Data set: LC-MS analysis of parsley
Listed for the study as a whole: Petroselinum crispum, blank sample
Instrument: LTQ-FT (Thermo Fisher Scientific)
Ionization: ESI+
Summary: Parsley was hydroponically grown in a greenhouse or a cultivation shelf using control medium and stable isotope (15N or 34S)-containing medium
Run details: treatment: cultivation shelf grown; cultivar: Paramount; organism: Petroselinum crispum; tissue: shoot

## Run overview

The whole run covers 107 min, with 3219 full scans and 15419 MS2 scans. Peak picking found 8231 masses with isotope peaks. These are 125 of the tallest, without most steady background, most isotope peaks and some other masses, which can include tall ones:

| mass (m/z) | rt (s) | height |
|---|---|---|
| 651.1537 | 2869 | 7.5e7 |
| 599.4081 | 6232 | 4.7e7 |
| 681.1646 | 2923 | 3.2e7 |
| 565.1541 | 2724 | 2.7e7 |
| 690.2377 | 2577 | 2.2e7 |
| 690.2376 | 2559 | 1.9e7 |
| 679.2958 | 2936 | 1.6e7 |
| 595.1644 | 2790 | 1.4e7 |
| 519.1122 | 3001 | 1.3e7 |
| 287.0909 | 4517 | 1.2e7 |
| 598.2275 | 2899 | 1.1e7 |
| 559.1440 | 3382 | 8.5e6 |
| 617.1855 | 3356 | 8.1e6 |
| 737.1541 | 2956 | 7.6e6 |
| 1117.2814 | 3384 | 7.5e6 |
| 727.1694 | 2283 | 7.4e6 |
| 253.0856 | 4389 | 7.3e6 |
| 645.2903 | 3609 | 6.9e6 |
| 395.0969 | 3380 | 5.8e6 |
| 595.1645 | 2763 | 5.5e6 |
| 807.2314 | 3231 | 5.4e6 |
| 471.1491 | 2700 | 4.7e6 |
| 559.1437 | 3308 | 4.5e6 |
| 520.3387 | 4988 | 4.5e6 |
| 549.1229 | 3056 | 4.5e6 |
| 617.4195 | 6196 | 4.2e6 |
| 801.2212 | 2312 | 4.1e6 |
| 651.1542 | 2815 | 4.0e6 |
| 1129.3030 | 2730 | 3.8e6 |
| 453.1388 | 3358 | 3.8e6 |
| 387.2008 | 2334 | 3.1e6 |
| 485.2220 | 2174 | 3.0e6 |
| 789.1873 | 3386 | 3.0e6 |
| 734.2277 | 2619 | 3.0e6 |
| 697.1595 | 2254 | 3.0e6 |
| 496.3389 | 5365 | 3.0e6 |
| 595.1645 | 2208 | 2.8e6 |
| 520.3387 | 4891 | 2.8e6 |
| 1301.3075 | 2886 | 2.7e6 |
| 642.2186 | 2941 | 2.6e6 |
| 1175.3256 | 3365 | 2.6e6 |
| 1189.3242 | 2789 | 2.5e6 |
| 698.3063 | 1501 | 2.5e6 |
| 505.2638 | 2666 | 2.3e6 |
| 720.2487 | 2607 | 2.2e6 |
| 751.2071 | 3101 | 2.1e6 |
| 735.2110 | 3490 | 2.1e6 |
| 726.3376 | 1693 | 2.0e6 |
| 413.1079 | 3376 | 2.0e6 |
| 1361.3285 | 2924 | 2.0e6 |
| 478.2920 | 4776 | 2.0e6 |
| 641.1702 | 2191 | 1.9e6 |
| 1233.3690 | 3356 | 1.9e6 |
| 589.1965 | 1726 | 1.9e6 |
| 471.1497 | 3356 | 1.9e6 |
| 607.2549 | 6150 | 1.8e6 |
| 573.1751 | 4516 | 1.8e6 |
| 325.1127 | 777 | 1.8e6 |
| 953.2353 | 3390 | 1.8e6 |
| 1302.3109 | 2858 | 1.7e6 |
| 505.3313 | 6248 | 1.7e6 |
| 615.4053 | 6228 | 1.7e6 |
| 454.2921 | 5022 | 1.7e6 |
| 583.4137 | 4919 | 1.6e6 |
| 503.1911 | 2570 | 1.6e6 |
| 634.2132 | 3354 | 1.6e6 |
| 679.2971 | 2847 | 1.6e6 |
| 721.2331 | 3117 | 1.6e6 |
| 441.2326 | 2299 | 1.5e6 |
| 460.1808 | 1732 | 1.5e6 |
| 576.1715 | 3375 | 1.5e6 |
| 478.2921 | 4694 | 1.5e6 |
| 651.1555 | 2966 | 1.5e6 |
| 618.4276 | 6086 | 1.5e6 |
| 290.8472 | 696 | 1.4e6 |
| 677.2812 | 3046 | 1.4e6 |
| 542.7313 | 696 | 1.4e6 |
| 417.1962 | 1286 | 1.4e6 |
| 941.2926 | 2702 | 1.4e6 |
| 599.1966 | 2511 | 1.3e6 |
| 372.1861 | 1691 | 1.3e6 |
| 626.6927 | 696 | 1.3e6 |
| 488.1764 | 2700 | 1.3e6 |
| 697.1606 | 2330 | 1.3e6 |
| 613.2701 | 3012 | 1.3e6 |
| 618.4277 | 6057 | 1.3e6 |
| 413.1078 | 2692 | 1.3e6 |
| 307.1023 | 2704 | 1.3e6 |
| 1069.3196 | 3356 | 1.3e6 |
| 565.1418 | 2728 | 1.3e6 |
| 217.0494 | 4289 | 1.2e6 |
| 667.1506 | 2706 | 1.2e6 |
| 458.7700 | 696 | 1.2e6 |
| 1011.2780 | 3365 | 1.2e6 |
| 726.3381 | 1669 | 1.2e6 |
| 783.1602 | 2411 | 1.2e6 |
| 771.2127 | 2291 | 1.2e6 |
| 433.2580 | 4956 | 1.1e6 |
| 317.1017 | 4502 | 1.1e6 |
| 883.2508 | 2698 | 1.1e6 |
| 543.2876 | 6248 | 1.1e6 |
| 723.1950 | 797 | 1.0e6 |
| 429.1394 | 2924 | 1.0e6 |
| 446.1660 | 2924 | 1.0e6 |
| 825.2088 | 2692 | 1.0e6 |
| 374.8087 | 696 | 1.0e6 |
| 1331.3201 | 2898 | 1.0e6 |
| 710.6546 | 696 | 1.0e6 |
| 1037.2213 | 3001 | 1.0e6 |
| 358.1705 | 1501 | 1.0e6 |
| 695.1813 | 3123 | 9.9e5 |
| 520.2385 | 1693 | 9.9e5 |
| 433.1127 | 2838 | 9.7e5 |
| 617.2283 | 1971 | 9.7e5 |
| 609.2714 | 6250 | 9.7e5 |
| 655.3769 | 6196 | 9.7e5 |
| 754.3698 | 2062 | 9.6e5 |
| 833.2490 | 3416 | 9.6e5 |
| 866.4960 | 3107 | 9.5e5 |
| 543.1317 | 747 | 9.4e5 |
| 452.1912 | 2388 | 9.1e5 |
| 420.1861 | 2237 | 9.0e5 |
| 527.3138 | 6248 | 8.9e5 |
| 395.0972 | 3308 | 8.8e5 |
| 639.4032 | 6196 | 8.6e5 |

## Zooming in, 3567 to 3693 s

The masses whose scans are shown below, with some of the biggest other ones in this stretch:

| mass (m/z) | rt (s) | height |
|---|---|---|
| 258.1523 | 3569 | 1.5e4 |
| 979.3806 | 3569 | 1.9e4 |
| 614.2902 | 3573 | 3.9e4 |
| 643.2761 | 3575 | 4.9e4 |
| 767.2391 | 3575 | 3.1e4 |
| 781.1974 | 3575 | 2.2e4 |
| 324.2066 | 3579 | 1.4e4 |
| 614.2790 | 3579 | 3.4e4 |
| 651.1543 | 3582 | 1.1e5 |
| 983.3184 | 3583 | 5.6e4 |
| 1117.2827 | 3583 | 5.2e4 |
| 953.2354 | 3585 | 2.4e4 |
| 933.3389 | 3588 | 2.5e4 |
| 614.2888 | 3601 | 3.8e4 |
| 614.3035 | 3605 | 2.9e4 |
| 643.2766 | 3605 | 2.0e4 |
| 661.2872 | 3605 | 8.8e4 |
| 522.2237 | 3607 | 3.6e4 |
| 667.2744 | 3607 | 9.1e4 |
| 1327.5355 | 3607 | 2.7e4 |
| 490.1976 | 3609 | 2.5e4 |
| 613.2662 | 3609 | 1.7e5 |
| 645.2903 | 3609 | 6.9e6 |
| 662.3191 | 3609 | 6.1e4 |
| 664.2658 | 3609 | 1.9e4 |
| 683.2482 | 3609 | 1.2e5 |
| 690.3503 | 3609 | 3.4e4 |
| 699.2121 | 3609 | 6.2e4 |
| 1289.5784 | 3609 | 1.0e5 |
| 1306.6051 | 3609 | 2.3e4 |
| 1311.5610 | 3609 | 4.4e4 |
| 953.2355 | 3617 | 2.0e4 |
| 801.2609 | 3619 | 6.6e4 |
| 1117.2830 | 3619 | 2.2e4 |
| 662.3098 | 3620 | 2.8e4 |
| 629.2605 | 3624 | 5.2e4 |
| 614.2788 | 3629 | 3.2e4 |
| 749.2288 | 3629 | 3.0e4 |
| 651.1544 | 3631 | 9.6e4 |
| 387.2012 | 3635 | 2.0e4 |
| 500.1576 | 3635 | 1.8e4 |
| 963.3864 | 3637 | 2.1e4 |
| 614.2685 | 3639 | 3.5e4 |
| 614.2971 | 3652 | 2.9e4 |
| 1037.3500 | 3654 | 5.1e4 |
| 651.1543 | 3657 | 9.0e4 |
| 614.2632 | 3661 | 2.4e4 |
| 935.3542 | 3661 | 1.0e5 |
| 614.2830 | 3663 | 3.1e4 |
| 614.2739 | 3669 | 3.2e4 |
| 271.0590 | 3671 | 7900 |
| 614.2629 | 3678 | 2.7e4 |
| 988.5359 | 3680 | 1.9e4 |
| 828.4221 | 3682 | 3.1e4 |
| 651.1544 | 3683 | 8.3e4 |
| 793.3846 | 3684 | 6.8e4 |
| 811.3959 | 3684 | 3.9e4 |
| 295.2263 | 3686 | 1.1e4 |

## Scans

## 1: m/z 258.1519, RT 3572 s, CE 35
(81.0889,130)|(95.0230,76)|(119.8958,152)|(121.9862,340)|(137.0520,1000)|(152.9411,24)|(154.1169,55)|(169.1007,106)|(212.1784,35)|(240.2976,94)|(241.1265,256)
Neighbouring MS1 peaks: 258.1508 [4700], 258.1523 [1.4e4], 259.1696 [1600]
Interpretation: Precursor loses NH3 to 241.1265.

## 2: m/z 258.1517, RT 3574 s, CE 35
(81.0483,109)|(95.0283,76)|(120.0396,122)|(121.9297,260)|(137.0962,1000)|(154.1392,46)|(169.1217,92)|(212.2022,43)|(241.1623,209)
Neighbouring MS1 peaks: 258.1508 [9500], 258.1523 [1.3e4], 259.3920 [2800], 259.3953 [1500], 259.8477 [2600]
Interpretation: Candidate ion formulas, none certain: C13H24NO2S+, score 0.14. Small ions: 137.0962 C9H13O+.

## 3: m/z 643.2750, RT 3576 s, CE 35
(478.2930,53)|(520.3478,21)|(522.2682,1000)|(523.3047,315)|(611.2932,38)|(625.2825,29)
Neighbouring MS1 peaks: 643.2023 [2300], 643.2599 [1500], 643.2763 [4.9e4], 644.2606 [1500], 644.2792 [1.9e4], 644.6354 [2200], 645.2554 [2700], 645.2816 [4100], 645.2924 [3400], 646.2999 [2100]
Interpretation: Candidate ion formulas, none certain: C26H49N2O12P2+, score 0.09.

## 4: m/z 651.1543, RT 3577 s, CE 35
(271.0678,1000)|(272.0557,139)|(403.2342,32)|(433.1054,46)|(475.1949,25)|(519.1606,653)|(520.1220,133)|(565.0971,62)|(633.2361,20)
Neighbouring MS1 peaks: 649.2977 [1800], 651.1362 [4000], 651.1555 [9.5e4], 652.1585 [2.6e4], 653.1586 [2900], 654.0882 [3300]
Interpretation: Candidate ion formulas, none certain: C23H32N4O16P+, score 0.21.

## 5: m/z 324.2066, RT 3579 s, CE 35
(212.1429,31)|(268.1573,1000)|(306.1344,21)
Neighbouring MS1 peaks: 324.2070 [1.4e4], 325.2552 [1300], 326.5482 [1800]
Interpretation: Best ion formula, uncertain: C20H26N3O+. Estimated probability 0.55.
Peak formulas, by exact mass:
- 268.1573: C17H20N2O+•

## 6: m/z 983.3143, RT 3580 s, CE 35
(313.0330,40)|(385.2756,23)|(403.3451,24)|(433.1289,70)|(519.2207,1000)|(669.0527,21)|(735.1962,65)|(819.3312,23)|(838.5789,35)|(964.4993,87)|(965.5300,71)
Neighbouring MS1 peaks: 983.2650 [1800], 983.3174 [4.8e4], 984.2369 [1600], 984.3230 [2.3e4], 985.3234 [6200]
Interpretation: Best ion formula, uncertain: C46H56NaO22+. Estimated probability 0.54.
Peak formulas, by exact mass:
- 433.1289: C25H21O7+

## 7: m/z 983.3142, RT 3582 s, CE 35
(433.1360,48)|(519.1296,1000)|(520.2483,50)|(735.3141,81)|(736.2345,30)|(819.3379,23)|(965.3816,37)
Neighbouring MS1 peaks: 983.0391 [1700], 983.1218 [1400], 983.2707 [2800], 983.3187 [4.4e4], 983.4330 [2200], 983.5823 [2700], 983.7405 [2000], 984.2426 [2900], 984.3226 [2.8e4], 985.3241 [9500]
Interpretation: Best ion formula, uncertain: C46H56NaO22+. Estimated probability 0.52.
Peak formulas, by exact mass:
- 519.1296: C28H23O10+
- 433.1360: C18H25O12+

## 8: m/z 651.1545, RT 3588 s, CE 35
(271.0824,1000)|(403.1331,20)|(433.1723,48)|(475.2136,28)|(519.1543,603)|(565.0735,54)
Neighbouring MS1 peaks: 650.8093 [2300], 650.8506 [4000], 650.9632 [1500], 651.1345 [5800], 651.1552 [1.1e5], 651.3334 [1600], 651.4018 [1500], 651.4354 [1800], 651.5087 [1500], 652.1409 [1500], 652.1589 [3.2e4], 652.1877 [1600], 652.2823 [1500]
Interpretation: Candidate ion formulas, none certain: C21H37N2O17P2+, score 0.09.

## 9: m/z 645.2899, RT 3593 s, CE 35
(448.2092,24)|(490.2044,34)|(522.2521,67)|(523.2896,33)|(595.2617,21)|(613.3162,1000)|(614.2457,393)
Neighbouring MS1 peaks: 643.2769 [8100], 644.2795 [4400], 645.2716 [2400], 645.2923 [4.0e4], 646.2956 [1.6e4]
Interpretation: Candidate ion formulas, none certain: C36H42FN4O4S+, score 0.18.

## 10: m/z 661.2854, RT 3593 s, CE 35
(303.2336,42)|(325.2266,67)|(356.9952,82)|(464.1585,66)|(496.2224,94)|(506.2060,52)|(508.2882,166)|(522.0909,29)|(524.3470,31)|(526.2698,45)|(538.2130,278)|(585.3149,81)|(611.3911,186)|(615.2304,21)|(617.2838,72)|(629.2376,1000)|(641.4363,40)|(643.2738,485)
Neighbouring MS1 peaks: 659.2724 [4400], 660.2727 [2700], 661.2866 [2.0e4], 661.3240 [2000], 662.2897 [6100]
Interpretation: Precursor loses H2O to 643.2738.

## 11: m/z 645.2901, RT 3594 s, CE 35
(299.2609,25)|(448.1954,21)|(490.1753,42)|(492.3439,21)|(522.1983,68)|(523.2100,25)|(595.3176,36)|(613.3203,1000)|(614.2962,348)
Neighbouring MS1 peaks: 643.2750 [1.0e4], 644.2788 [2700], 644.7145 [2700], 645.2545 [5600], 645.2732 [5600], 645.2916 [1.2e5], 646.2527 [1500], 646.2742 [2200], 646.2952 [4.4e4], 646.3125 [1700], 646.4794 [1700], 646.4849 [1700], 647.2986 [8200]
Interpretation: Unknown.

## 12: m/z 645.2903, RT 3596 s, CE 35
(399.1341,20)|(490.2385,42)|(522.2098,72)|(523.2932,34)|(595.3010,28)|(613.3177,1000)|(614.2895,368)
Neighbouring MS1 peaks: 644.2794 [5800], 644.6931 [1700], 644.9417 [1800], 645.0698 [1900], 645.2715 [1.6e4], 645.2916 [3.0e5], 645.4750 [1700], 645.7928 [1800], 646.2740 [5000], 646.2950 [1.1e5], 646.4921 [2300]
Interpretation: Candidate ion formulas, none certain: C36H42FN4O4S+, score 0.17.

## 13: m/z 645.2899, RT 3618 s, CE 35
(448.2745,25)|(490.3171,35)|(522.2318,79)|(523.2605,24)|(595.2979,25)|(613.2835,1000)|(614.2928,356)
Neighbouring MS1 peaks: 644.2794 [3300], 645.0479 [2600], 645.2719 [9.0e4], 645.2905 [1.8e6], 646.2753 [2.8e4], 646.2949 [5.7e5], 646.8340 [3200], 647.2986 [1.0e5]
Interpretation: Candidate ion formulas, none certain: C36H42FN4O4S+, score 0.16.

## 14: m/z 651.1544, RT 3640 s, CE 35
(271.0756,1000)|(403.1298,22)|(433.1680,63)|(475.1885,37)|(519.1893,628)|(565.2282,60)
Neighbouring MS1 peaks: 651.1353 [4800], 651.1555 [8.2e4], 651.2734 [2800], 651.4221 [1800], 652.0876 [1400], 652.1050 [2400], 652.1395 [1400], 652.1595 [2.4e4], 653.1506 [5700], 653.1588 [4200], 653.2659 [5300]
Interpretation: Ion formula C29H31O17+; adduct and structure open. This scan alone may not settle the call. Estimated probability 0.98.
Peak formulas, by exact mass:
- 271.0756: C19H11O2+

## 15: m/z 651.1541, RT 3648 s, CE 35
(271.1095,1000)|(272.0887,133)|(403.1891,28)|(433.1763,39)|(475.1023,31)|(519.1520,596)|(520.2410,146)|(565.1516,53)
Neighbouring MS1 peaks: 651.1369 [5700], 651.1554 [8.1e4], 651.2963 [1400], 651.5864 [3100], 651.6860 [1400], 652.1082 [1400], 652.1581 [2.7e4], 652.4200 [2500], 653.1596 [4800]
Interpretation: Ion formula C29H31O17+; adduct and structure open. This scan alone may not settle the call.

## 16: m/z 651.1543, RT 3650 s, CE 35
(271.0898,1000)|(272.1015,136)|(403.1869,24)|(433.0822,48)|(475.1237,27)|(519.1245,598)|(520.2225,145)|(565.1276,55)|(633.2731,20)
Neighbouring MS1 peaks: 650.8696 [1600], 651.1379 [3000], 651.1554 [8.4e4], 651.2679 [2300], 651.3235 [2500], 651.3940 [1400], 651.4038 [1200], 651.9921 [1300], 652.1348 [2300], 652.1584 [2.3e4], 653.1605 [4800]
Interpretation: Ion formula C29H31O17+; adduct and structure open. This scan alone may not settle the call. Much of the strong signal is not assigned to this ion.

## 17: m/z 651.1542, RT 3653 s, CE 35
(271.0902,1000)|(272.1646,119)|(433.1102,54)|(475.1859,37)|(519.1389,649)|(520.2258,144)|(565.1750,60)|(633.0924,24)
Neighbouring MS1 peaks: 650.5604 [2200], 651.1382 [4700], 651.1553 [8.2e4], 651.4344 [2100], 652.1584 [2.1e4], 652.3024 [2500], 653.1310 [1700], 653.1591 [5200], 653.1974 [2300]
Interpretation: Ion formula C29H31O17+; adduct and structure open. This scan alone may not settle the call. Much of the strong signal is not assigned to this ion.

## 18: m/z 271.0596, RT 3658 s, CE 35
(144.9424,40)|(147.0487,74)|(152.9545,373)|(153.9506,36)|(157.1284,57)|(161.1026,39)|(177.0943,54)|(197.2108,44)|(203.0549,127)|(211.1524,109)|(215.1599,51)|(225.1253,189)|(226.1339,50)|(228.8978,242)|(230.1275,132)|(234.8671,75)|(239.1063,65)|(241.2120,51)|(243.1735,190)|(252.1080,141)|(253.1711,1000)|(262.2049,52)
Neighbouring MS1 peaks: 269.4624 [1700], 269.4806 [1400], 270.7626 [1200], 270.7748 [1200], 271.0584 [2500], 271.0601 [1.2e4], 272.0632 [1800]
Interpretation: Best ion formula, uncertain: C15H11O5+. Much of the strong signal is not assigned to this ion.

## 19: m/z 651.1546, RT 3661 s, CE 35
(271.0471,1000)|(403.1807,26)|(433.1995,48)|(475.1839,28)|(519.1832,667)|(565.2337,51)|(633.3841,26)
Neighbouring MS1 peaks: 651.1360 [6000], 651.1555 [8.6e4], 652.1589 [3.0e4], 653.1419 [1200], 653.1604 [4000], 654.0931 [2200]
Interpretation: Ion formula C29H31O17+; adduct and structure open. This scan alone may not settle the call.

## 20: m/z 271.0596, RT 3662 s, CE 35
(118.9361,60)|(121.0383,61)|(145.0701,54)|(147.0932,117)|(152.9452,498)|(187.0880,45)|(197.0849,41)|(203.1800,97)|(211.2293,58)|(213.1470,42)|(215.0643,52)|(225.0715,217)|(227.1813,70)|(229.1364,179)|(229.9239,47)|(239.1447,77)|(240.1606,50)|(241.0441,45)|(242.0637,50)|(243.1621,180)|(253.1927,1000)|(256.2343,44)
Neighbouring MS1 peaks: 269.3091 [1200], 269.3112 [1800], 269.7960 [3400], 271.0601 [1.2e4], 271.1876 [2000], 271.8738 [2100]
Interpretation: Best ion formula, uncertain: C15H11O5+. This scan alone may not settle the call. Much of the strong signal is not assigned to this ion.

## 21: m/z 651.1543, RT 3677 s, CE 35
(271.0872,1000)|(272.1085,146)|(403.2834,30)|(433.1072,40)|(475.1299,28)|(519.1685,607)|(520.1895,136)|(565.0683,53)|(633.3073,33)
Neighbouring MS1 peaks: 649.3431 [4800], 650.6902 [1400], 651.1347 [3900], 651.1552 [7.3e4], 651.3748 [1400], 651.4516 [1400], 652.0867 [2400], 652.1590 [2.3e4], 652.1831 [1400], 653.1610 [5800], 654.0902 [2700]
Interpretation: Candidate ion formulas, none certain: C23H32N4O16P+, score 0.11.

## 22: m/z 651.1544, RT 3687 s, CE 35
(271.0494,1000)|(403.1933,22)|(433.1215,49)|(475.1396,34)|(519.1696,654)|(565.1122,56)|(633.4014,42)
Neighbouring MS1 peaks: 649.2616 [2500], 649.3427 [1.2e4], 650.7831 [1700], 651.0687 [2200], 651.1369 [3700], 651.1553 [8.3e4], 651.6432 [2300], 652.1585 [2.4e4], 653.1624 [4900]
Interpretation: Ion formula C29H31O17+; adduct and structure open. This scan alone may not settle the call. Much of the strong signal is not assigned to this ion.

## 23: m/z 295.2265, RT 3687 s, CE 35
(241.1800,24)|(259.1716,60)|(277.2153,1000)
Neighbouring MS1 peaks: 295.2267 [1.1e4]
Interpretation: Likely formula C18H30O3 ([M+H]+, ion C18H31O3+). Estimated probability 0.81.
Peak formulas, by exact mass:
- 277.2153: C18H29O2+ (loss of H2O)

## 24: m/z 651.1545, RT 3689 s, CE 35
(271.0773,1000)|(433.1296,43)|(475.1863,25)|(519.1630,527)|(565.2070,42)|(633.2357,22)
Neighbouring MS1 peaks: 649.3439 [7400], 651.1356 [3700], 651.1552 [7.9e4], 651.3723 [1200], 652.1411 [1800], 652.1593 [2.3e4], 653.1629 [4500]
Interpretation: Ion formula C29H31O17+; adduct and structure open. This scan alone may not settle the call.

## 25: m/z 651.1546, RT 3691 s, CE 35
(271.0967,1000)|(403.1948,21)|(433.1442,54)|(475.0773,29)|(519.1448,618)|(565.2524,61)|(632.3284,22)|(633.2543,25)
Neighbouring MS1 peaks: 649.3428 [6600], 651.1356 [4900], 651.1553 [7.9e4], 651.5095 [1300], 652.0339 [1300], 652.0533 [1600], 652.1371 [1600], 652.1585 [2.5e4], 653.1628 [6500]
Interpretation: Ion formula C29H31O17+; adduct and structure open. This scan alone may not settle the call. Estimated probability 0.98.
Peak formulas, by exact mass:
- 271.0967: C16H15O4+

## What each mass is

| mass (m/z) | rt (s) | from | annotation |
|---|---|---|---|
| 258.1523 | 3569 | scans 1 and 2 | unlabelled |
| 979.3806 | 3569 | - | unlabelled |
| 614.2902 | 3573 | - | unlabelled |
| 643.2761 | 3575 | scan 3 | unlabelled |
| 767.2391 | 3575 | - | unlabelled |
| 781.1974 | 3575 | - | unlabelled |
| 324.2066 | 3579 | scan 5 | tentatively C20H26N3O+ |
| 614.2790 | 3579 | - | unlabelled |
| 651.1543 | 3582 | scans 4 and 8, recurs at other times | unlabelled (perhaps background, or a peak's tail) |
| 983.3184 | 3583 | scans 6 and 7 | tentatively C46H56NaO22+ |
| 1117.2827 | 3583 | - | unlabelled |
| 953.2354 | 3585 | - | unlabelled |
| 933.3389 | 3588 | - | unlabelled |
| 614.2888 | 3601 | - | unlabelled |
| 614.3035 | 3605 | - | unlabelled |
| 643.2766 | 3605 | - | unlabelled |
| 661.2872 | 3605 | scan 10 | unlabelled |
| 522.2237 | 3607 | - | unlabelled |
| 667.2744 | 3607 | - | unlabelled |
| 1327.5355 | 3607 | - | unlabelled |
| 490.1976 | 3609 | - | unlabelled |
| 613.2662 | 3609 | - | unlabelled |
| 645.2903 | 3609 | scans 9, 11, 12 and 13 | unlabelled |
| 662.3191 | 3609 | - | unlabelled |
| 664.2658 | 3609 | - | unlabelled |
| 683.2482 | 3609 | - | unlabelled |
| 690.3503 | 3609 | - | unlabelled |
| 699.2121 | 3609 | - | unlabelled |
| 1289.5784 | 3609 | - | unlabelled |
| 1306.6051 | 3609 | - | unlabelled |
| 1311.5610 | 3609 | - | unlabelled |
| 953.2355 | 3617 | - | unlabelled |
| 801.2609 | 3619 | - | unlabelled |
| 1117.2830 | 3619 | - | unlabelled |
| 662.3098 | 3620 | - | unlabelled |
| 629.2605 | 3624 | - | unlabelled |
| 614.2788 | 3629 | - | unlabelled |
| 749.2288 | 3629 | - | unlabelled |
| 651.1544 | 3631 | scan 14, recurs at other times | probably C29H31O17+ (perhaps background, or a peak's tail) |
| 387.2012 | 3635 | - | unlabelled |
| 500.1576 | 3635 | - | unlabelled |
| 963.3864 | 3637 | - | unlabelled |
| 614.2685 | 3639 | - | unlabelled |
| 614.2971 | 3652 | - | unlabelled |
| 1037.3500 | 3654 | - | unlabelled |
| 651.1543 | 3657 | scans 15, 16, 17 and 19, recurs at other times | probably C29H31O17+ (perhaps background, or a peak's tail) |
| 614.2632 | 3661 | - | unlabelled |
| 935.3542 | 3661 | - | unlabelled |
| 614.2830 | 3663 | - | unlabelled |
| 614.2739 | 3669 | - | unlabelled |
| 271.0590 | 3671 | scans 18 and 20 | tentatively C15H11O5+ (the spectrum may be mixed) |
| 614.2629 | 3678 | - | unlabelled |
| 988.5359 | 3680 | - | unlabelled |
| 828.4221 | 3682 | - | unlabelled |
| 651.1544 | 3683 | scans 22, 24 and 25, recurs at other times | probably C29H31O17+ (the spectrum may be mixed) (perhaps background, or a peak's tail) |
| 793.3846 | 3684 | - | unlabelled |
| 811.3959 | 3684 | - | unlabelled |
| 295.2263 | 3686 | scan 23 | probably C18H30O3 [M+H]+ |